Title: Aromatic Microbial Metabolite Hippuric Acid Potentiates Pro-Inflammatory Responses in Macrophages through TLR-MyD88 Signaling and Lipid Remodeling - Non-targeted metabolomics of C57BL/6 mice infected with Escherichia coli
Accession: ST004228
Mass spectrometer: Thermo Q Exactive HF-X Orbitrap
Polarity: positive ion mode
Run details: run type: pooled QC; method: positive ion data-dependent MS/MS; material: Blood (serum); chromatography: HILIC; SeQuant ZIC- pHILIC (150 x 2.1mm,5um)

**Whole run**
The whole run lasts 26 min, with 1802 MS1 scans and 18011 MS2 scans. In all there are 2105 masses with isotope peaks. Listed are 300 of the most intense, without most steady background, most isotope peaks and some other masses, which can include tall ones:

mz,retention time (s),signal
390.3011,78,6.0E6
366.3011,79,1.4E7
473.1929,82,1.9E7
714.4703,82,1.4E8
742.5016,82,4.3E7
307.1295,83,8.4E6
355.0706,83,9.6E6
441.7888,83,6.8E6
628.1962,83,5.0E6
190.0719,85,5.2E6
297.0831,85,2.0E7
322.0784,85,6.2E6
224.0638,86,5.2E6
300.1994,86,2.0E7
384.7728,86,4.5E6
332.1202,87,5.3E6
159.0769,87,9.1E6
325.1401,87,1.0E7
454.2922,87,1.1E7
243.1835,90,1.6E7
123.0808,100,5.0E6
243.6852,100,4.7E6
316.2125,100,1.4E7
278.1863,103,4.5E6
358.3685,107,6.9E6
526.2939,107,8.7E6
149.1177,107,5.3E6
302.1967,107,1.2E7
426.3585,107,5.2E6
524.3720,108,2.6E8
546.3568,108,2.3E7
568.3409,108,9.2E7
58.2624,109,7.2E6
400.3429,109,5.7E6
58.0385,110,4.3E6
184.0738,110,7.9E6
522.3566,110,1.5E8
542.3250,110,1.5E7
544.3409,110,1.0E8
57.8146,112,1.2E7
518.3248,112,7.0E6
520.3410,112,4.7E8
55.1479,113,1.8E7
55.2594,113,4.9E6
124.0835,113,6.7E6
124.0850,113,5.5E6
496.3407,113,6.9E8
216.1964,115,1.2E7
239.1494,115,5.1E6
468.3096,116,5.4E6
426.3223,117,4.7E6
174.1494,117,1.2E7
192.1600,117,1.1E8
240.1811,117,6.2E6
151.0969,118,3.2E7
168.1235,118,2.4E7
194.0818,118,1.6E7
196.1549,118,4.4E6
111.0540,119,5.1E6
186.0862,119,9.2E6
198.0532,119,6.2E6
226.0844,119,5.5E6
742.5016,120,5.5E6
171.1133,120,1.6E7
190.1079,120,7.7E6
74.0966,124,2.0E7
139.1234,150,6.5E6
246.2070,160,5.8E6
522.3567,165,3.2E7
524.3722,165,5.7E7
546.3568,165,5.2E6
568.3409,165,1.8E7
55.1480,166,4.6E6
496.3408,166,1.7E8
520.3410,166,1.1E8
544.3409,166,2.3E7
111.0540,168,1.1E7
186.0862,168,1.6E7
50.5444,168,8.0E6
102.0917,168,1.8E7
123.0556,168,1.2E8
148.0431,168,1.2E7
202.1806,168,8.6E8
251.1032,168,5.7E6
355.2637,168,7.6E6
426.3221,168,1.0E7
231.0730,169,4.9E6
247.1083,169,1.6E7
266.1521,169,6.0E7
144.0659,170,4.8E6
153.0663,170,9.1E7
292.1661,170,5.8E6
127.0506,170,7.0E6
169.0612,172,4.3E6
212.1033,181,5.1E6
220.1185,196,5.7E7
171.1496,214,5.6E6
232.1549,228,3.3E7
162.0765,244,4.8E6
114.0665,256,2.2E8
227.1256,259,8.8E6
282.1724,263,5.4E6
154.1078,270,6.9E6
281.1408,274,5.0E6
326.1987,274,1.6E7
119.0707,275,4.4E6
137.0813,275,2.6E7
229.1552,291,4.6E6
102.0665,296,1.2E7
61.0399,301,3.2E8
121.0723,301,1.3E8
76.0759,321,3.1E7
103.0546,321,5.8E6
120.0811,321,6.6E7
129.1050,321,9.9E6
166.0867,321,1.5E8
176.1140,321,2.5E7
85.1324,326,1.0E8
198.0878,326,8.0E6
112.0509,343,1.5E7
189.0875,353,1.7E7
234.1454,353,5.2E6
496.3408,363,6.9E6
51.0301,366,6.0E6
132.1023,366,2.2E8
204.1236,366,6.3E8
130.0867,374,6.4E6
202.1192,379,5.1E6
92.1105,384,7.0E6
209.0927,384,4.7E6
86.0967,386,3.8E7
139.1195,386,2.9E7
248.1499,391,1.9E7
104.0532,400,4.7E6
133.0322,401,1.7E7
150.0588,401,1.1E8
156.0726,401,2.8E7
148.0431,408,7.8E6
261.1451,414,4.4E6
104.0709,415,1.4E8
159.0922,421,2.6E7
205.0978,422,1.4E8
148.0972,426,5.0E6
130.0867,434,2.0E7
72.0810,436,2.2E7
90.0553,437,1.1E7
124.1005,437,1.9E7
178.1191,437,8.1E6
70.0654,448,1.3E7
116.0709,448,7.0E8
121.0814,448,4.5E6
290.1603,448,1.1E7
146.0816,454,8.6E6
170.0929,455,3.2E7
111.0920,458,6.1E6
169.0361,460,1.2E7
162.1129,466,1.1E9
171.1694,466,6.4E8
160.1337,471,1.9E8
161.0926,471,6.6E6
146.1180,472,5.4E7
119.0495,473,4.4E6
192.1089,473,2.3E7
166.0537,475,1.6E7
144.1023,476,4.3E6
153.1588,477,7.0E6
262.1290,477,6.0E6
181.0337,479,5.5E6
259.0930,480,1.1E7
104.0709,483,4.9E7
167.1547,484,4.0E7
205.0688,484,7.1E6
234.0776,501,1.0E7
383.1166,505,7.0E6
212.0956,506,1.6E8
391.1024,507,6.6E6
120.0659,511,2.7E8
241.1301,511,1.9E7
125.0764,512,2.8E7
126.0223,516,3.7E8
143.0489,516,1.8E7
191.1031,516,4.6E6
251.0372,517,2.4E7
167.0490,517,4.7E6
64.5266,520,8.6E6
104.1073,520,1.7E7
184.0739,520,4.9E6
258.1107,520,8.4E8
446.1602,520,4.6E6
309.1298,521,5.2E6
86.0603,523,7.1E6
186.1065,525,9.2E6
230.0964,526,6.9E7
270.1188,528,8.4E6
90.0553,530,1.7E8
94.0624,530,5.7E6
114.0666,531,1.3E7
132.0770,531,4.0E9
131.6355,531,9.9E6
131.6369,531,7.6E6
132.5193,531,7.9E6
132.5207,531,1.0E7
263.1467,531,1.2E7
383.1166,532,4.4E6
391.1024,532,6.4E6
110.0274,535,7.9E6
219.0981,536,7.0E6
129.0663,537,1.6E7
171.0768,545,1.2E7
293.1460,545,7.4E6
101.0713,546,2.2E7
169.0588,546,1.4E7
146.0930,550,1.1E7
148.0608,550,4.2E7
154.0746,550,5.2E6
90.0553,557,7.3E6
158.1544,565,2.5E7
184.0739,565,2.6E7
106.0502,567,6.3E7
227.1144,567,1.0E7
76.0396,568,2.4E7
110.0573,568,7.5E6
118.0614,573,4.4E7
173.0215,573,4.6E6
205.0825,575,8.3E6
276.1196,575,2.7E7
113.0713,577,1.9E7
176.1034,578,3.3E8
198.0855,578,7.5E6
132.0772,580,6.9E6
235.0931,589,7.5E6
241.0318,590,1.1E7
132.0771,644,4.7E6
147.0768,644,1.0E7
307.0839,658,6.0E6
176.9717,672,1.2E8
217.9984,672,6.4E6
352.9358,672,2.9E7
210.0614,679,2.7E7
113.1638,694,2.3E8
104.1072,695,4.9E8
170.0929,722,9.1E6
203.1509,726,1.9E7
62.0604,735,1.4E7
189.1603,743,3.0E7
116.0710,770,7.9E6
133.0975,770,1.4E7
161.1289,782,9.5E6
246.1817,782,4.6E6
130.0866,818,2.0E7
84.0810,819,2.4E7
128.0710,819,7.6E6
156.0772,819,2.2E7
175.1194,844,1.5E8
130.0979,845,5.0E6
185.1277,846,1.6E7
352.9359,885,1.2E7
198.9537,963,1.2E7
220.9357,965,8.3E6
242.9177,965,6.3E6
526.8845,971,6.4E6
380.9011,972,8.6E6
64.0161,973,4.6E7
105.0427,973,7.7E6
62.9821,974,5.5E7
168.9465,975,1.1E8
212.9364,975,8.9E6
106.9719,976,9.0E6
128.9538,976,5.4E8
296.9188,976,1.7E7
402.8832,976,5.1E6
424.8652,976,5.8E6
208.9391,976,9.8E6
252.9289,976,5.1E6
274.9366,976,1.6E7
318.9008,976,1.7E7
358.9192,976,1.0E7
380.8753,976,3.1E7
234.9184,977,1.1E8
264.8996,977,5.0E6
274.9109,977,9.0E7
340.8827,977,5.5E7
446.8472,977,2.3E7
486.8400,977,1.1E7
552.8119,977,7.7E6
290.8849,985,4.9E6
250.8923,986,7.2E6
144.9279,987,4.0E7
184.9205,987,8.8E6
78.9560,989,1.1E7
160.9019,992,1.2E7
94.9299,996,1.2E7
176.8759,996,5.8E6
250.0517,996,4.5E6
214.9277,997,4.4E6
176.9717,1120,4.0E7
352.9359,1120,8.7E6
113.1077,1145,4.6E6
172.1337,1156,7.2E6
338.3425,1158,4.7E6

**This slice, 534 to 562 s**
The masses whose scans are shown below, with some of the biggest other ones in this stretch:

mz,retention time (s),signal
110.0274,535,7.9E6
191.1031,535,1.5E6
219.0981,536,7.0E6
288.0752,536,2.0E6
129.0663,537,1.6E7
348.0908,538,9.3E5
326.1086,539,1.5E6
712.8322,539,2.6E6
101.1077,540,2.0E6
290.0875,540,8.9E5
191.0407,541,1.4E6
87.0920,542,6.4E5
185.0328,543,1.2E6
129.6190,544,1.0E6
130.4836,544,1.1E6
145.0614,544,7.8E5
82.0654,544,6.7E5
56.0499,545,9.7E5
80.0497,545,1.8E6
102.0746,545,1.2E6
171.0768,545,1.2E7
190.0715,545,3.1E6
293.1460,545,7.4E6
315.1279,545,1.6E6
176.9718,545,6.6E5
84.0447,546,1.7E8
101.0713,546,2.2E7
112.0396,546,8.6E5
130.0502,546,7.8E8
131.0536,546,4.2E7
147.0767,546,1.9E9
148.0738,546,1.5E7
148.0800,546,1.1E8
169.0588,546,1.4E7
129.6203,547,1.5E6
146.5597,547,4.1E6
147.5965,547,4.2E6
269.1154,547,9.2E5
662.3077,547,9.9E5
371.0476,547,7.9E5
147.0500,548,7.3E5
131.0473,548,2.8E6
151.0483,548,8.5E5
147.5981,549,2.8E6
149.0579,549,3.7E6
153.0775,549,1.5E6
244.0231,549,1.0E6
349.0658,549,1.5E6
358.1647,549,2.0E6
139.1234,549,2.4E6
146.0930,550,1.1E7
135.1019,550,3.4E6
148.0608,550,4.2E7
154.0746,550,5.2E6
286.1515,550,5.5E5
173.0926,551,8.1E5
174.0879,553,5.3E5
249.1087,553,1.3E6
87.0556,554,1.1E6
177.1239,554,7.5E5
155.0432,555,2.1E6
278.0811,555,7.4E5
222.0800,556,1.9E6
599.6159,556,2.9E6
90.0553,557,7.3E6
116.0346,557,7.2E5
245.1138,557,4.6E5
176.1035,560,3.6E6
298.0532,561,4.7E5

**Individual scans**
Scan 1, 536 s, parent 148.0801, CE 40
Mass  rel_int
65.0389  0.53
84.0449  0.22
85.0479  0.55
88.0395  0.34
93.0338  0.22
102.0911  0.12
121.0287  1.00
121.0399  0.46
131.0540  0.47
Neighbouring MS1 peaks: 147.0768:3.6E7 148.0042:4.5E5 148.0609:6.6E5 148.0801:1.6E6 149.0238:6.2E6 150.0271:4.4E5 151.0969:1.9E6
Ion formula probably C5H11N2O3+. The selected precursor is its M+1 isotope peak.

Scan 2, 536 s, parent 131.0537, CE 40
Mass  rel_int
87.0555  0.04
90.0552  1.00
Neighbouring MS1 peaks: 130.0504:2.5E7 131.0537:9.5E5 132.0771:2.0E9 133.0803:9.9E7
Ion formula probably C5H8NO3+. The selected precursor is its M+1 isotope peak. Confidence 0.83.

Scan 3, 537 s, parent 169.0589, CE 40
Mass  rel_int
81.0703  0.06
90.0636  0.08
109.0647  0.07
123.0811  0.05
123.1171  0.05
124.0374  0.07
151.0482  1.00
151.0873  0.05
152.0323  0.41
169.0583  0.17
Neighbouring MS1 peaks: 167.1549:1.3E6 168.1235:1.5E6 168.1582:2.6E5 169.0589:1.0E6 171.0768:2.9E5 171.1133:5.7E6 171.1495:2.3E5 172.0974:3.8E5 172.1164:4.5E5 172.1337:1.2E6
The ion is C5H10N2NaO3+. This ion alone may not settle the call. Confidence 0.93.
Annotated peaks: 124.0374 C4H7NNaO2+ (loss of CH3NO); 151.0482 C5H8N2NaO2+ (loss of H2O); 152.0323 C5H7NNaO3+ (loss of NH3); 169.0583 precursor

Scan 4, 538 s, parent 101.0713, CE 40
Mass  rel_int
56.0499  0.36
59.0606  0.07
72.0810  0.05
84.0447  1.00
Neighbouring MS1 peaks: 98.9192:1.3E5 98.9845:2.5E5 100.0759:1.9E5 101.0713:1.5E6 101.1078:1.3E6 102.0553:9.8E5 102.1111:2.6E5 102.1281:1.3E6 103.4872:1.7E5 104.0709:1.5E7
The ion is C4H9N2O+. Confidence 0.99.
Annotated peaks: 56.0499 C3H6N+ (loss of CH3NO); 59.0606 C2H7N2+ (loss of C2H2O); 84.0447 C4H6NO+ (loss of NH3)

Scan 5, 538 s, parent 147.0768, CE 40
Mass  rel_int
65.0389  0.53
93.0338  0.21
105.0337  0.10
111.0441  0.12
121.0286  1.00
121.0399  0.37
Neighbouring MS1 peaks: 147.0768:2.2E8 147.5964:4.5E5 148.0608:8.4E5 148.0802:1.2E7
Appears at about the same time as scan 3, and the two masses fit one molecule, C5H10N2O3, as [M+Na]+ there and [M+H]+ here. So this ion is probably C5H11N2O3+.

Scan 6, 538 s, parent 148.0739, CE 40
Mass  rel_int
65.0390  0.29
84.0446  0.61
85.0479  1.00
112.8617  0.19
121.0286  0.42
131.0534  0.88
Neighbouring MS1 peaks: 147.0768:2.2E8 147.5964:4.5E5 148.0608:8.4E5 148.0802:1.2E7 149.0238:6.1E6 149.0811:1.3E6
Small ions: 84.0446 C4H6NO+, 65.0390 C5H5+. Possible markers: 84.0446 (glutamate or glutamine fragment). The spectrum may be mixed.

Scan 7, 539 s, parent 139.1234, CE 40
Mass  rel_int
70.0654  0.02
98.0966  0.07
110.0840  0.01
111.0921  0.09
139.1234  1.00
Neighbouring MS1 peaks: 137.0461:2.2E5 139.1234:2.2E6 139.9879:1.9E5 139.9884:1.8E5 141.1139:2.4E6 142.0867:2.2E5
The ion is C8H15N2+. Confidence 1.00.
Annotated peaks: 70.0654 C4H8N+ (loss of C4H7N); 98.0966 C6H12N+ (loss of C2H3N); 111.0921 C6H11N2+ (loss of C2H4); 139.1234 precursor

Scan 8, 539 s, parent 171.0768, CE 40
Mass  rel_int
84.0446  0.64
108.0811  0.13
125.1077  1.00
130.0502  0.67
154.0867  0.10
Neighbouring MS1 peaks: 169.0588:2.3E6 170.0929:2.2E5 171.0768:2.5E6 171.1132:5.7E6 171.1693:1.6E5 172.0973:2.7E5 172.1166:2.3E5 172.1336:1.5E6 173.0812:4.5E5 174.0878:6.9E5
Ion formula probably C7H11N2O3+. Confidence 0.51. The spectrum may be mixed.
Annotated peaks: 84.0446 C4H6NO+ (loss of C3H5NO2); 130.0502 C5H8NO3+ (loss of C2H3N)
Ranked candidates for C7H12N2O4 [M+H-H2O]+: Aceglutamide, CC(=O)NC(CCC(N)=O)C(=O)O (29%); something else (71%)

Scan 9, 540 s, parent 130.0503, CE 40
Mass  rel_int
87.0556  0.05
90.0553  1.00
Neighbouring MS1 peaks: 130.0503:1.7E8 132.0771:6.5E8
Appears at about the same time as scan 5, and the two masses fit one molecule, C5H10N2O3, as [M+H]+ there and [M+H-NH3]+ here. That would make the ion C5H8NO3+.

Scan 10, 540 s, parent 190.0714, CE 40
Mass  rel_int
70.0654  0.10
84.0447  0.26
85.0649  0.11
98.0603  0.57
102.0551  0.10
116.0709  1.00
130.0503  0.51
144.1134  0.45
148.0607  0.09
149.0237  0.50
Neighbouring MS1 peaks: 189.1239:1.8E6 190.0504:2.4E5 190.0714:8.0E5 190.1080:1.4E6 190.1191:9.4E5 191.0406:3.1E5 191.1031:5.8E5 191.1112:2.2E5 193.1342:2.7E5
Likely formula C7H11NO5 ([M+H]+, ion C7H12NO5+). A better scan would help confirm this. Confidence 0.92. The spectrum may be mixed.
Annotated peaks: 70.0654 C4H8N+; 84.0447 C4H6NO+; 85.0649 C5H9O+; 98.0603 C5H8NO+ (loss of C2H4O4); 102.0551 C4H8NO2+ (loss of C3H4O3); 116.0709 C5H10NO2+ (loss of C2H2O3); 130.0503 C5H8NO3+ (loss of C2H4O2); 148.0607 C5H10NO4+ (loss of C2H2O)

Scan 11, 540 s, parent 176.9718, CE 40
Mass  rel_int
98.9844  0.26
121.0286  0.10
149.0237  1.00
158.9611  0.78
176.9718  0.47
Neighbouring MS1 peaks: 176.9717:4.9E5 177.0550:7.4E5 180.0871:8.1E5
Ion formula probably CH7O6P2+. The call may need more than this one scan. The spectrum may be mixed.

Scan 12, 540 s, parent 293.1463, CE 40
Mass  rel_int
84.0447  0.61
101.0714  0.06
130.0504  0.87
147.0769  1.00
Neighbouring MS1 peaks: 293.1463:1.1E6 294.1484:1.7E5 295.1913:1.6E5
Appears at about the same time as scan 5, and the two masses fit one molecule, C5H10N2O3, as [M+H]+ there and [2M+H]+ here. So this ion is probably C10H21N4O6+.
Annotated peaks: 84.0447 C4H6NO+; 101.0714 C4H9N2O+; 130.0504 C5H8NO3+; 147.0769 C5H11N2O3+

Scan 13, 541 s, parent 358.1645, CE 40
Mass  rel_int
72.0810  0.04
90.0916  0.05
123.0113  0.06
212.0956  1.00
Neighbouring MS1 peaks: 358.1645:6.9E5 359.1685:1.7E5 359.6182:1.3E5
Small ions: 90.0916 C4H12NO+.

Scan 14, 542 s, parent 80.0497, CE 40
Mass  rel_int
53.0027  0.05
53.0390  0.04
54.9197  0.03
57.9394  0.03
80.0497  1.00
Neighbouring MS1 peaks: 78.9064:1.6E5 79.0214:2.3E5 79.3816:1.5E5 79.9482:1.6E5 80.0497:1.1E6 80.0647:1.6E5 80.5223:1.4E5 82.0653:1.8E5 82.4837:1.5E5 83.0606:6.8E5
Ion formula probably C5H6N+.

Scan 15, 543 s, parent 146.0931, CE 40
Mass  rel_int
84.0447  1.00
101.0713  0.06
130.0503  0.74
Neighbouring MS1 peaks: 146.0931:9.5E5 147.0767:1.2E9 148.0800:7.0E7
Small ions: 101.0713 C4H9N2O+, 84.0447 C4H6NO+. Possible markers: 84.0447 (glutamate or glutamine fragment). The spectrum may be mixed.

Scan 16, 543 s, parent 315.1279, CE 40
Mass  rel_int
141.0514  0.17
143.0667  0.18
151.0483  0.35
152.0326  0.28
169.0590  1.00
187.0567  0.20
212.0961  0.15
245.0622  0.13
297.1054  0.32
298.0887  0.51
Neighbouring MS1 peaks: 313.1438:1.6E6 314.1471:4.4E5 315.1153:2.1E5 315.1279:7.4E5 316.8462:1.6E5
Elutes with scan 5, and together they fit one molecule, C5H10N2O3, as [M+H]+ there and [2M+Na]+ here. Likely Glutamine, NC(=O)CCC(N)C(=O)O (C5H10N2O3, [2M+Na]+). This ion alone may not settle the call. Confidence 0.76.
Annotated peaks: 141.0514 C2H9N2O5+; 151.0483 C5H8N2NaO2+; 152.0326 C5H7NNaO3+; 169.0590 C5H10N2NaO3+

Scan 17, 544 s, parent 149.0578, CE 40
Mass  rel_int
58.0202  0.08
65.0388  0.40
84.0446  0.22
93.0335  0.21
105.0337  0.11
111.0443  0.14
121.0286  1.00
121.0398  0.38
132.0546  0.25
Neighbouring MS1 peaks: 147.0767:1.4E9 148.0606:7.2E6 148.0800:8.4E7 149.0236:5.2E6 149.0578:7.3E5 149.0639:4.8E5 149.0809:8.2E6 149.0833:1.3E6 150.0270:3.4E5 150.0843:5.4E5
Small ions: 111.0443 C6H7O2+, 93.0335 C6H5O+, 84.0446 C4H6NO+, 65.0388 C5H5+. Possible markers: 84.0446 (glutamate or glutamine fragment). The spectrum may be mixed.

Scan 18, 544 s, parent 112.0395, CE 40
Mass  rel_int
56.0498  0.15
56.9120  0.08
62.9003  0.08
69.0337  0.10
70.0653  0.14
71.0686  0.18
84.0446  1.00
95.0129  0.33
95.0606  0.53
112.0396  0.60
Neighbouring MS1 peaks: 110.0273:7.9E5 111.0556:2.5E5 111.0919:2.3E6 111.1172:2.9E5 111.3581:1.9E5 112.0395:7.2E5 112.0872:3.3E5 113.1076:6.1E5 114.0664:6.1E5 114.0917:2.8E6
The ion is C5H6NO2+. Confidence 0.99.
Annotated peaks: 56.0498 C3H6N+ (loss of C2O2); 69.0337 C4H5O+ (loss of HNCO); 84.0446 C4H6NO+ (loss of CO); 95.0129 C5H3O2+ (loss of NH3); 112.0396 precursor

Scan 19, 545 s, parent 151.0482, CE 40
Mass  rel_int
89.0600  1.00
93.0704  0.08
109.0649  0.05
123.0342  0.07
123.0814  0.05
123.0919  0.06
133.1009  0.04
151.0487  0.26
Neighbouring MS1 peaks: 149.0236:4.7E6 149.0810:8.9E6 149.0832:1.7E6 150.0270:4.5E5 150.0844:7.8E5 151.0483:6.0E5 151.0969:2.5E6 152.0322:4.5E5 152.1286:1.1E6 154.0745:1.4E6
Comes out with scan 3, which has this ion among its fragments, so it may be a piece formed before the scan. From this scan alone: The ion is C5H8N2NaO2+. This ion alone may not settle the call. Much of the strong signal is not assigned to this ion. The spectrum may be mixed.

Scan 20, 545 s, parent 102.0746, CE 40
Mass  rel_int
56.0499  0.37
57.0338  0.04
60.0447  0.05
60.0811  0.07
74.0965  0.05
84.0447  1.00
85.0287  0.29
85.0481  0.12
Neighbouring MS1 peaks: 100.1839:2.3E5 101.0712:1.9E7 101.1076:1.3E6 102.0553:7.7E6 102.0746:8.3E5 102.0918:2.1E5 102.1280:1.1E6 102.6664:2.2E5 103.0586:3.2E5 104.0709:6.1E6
The ion is C4H9N2O+. The selected precursor is its M+1 isotope peak. Confidence 0.96. The spectrum may be mixed.

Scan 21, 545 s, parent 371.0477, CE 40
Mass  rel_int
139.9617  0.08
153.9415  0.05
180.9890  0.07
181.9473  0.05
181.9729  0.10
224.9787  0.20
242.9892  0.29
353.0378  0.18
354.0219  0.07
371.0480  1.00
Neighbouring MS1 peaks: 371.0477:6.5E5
Mass differences fit NH3 to 354.0219, H2O to 353.0378.

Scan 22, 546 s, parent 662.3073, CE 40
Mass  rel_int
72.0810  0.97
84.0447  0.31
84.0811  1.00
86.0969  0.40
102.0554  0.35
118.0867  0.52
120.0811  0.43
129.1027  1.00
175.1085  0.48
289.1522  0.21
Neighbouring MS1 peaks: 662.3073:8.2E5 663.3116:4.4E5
Candidate ion formulas, none certain: C34H45N3NaO9+, score 0.28. Small ions: 129.1027 C6H13N2O+, 120.0811 C8H10N+, 118.0867 C5H12NO2+, 102.0554 C4H8NO2+, 86.0969 C5H12N+, 84.0811 C5H10N+, 84.0447 C4H6NO+, 72.0810 C4H10N+. Possible markers: 120.0811 (phenylalanine immonium), 86.0969 (leucine or isoleucine immonium), 84.0811 (lysine or pipecolate immonium).

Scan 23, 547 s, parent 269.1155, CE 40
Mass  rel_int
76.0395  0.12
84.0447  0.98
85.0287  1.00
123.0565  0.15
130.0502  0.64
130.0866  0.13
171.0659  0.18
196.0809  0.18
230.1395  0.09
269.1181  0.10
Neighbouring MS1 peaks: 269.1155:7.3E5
Mass differences fit C6H10O4 to 123.0565. Small ions: 171.0659 C8H11O4+, 130.0866 C6H12NO2+, 130.0502 C5H8NO3+, 85.0287 C4H5O2+, 84.0447 C4H6NO+, 76.0395 C2H6NO2+. Possible markers: 84.0447 (glutamate or glutamine fragment).

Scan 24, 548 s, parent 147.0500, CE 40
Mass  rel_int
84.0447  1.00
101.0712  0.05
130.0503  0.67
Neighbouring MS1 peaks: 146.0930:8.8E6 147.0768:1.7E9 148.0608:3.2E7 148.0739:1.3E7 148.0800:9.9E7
No confident match or formula. The spectrum may be mixed.

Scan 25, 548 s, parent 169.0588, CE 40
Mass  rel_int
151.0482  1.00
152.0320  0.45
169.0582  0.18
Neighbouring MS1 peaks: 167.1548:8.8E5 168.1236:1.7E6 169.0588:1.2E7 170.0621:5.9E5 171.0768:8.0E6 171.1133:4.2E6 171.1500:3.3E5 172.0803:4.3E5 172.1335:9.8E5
Comes out with scan 16, and the two masses fit one molecule, C5H10N2O3, as [2M+Na]+ there and [M+Na]+ here. C5H10N2O3, seen as [M+Na]+; assigned to Glutamine, NC(=O)CCC(N)C(=O)O. Confidence 0.94. Likely class: Carboxylic acids and derivatives.
Annotated peaks: 151.0482 C5H8N2NaO2+ (loss of H2O); 152.0320 C5H7NNaO3+ (loss of NH3); 169.0582 precursor
Ranked candidates for C5H10N2O3 [M+Na]+: Glutamine, NC(=O)CCC(N)C(=O)O (94%); something else (6%)

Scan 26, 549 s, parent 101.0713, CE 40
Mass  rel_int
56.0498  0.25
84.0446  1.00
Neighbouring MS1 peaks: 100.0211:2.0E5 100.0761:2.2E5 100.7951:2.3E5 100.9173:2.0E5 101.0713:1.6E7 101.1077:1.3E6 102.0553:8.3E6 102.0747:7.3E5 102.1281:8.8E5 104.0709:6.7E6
The ion is C4H9N2O+. Confidence 0.98.
Annotated peaks: 56.0498 C3H6N+ (loss of CH3NO); 84.0446 C4H6NO+ (loss of NH3)

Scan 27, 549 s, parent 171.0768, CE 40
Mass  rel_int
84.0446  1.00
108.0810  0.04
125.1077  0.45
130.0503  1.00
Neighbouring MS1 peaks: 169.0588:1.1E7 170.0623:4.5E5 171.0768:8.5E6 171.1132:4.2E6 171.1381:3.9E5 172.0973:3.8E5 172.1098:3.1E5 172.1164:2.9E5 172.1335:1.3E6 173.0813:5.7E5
The ion is C7H11N2O3+. Confidence 1.00.
Annotated peaks: 84.0446 C4H6NO+ (loss of C3H5NO2); 130.0503 C5H8NO3+ (loss of C2H3N)

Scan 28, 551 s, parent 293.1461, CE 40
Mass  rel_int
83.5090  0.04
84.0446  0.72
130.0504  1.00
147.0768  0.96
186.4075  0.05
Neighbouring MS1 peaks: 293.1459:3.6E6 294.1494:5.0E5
Appears at about the same time as scan 16, and together they fit one molecule, C5H10N2O3, as [2M+Na]+ there and [2M+H]+ here. That would make the ion C10H21N4O6+.
Annotated peaks: 84.0446 C4H6NO+; 130.0504 C5H8NO3+; 147.0768 C5H11N2O3+

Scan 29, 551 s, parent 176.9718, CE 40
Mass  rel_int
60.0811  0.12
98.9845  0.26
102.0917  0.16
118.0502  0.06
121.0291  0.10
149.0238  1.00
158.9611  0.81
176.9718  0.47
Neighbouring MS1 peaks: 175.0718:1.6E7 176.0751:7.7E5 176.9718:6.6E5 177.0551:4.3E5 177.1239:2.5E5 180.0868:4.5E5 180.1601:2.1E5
Ion formula probably CH7O6P2+. The call may need more than this one scan. The spectrum may be mixed.

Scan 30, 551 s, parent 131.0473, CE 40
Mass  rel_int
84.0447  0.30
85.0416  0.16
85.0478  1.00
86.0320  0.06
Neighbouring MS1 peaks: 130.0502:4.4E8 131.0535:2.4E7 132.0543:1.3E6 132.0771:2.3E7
Small ions: 84.0447 C4H6NO+. Possible markers: 84.0447 (glutamate or glutamine fragment). The spectrum may be mixed.

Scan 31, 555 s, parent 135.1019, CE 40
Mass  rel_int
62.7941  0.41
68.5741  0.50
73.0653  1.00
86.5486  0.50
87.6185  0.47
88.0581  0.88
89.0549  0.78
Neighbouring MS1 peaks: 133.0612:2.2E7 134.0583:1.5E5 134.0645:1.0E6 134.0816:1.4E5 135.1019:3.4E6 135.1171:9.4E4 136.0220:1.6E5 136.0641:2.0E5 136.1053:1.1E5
Likely formula C6H14O3 ([M+H]+, ion C6H15O3+). Much of the strong signal is not assigned to this ion.

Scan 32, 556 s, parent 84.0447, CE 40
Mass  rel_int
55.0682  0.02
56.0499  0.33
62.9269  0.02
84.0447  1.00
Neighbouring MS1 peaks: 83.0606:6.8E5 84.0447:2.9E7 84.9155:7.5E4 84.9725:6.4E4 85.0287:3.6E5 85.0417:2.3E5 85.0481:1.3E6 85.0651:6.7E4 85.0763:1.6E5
Likely formula C4H5NO ([M+H]+, ion C4H6NO+). Confidence 0.74.
Annotated peaks: 56.0499 C3H6N+ (loss of CO); 84.0447 precursor
Ranked candidates for C4H5NO [M+H]+: 3-methylideneazetidin-2-one, C=C1CNC1=O (6%); allyl isocyanate, C=CCN=C=O (3%); 3-ethenylaziridin-2-one, C=CC1NC1=O (3%); something else (88%)

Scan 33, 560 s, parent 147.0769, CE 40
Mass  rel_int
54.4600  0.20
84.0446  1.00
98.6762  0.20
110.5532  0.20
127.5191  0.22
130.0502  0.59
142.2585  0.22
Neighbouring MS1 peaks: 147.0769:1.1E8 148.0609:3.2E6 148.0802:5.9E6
This mass peaks at the same time as that of scan 16, and together they fit one molecule, C5H10N2O3, as [2M+Na]+ there and [M+H]+ here. Likely Glutamine, NC(=O)CCC(N)C(=O)O (C5H10N2O3, [M+H]+). Confidence 0.79.
Annotated peaks: 84.0446 C4H6NO+ (loss of CH5NO2); 130.0502 C5H8NO3+ (loss of NH3)
Ranked candidates for C5H10N2O3 [M+H]+: Glutamine, NC(=O)CCC(N)C(=O)O (79%); something else (21%)

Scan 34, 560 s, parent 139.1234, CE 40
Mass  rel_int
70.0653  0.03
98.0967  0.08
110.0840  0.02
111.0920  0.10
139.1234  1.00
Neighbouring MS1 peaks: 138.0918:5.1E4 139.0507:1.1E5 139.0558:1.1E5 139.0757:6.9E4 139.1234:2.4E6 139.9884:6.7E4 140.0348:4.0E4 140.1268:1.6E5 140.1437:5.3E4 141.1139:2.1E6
The ion is C8H15N2+. Confidence 1.00.
Annotated peaks: 70.0653 C4H8N+ (loss of C4H7N); 98.0967 C6H12N+ (loss of C2H3N); 111.0920 C6H11N2+ (loss of C2H4); 139.1234 precursor

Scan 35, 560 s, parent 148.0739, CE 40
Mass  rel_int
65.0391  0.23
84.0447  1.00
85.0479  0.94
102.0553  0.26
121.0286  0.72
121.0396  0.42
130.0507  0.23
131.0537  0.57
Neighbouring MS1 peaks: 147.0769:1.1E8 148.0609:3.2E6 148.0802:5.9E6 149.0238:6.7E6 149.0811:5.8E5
Small ions: 102.0553 C4H8NO2+, 84.0447 C4H6NO+, 65.0391 C5H5+. Possible markers: 84.0447 (glutamate or glutamine fragment). The spectrum may be mixed.

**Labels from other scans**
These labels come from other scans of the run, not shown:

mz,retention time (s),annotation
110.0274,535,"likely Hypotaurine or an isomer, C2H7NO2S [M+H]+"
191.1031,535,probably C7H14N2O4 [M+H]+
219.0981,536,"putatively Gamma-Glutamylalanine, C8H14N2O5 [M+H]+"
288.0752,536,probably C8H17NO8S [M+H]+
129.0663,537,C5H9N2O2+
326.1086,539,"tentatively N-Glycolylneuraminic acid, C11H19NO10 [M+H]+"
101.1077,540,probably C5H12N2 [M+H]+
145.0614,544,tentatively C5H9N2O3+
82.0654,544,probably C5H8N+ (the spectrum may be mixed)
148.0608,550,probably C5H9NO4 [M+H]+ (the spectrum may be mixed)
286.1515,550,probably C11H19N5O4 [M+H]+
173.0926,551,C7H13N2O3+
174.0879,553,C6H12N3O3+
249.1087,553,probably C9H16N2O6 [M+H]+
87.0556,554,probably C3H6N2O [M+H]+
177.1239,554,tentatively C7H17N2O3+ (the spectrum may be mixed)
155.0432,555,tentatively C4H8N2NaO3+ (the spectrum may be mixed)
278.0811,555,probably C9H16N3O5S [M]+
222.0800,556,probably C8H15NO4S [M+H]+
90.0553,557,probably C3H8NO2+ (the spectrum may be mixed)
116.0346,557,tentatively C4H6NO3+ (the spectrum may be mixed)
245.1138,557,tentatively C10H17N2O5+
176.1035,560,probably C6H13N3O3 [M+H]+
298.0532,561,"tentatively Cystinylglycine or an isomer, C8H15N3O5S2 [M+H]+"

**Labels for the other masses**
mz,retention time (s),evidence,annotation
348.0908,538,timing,probably [M+Na]+ of the molecule that gives 326.1086 (tentatively N-Glycolylneuraminic acid)
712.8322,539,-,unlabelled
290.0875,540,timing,probably [M+H-2H2O]+ of the molecule that gives 326.1086 (tentatively N-Glycolylneuraminic acid)
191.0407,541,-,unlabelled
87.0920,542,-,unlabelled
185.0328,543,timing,probably [M+K]+ of the molecule that gives 147.0767 (likely Glutamine)
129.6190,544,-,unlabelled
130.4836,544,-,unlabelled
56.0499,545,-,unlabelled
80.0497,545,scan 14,tentatively C5H6N+
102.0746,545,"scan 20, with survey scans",probably an isotope peak of 101.0713
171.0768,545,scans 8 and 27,tentatively C7H11N2O3+ (the spectrum may be mixed)
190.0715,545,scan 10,probably C7H11NO5 [M+H]+ (the spectrum may be mixed)
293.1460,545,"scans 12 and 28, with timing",probably [2M+H]+ of the molecule that gives 147.0767 (likely Glutamine)
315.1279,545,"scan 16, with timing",probably [2M+Na]+ of the molecule that gives 147.0767 (likely Glutamine)
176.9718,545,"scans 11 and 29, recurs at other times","tentatively CH7O6P2+ (the spectrum may be mixed) (perhaps background, or a peak's tail)"
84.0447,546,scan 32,probably C4H5NO [M+H]+
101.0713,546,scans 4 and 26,C4H9N2O+
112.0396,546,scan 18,C5H6NO2+
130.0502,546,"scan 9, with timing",probably [M+H-NH3]+ of the molecule that gives 147.0767 (likely Glutamine)
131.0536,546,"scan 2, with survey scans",probably an isotope peak of 130.0502
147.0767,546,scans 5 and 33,"likely Glutamine, C5H10N2O3 [M+H]+"
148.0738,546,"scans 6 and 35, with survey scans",probably an isotope peak of 147.0767
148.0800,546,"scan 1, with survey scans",probably an isotope peak of 147.0767
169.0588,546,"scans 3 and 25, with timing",probably [M+Na]+ of the molecule that gives 147.0767 (likely Glutamine)
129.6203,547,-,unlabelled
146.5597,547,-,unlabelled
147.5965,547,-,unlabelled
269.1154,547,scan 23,unlabelled
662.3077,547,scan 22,unlabelled
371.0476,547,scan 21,unlabelled
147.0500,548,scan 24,unlabelled
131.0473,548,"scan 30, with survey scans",probably an isotope peak of 130.0502
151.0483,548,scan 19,probably C5H8N2NaO2+ (the spectrum may be mixed)
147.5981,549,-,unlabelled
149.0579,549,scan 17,unlabelled
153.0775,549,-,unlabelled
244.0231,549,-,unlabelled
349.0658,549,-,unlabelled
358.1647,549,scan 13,unlabelled
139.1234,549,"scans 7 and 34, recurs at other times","C8H15N2+ (perhaps background, or a peak's tail)"
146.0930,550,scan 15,unlabelled
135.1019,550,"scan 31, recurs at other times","probably C6H14O3 [M+H]+ (the spectrum may be mixed) (perhaps background, or a peak's tail)"
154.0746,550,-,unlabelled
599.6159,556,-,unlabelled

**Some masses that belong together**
- At 539 s, 3 masses probably come from one molecule, tentatively N-Glycolylneuraminic acid (C11H19NO10): 326.1086 [M+H]+, 348.0908 [M+Na]+ and 290.0875 [M+H-2H2O]+.
- At 546 s, 6 masses probably come from one molecule, likely Glutamine (C5H10N2O3): 147.0767 [M+H]+, 169.0588 [M+Na]+, 185.0328 [M+K]+, 293.1460 [2M+H]+, 315.1279 [2M+Na]+ and 130.0502 [M+H-NH3]+.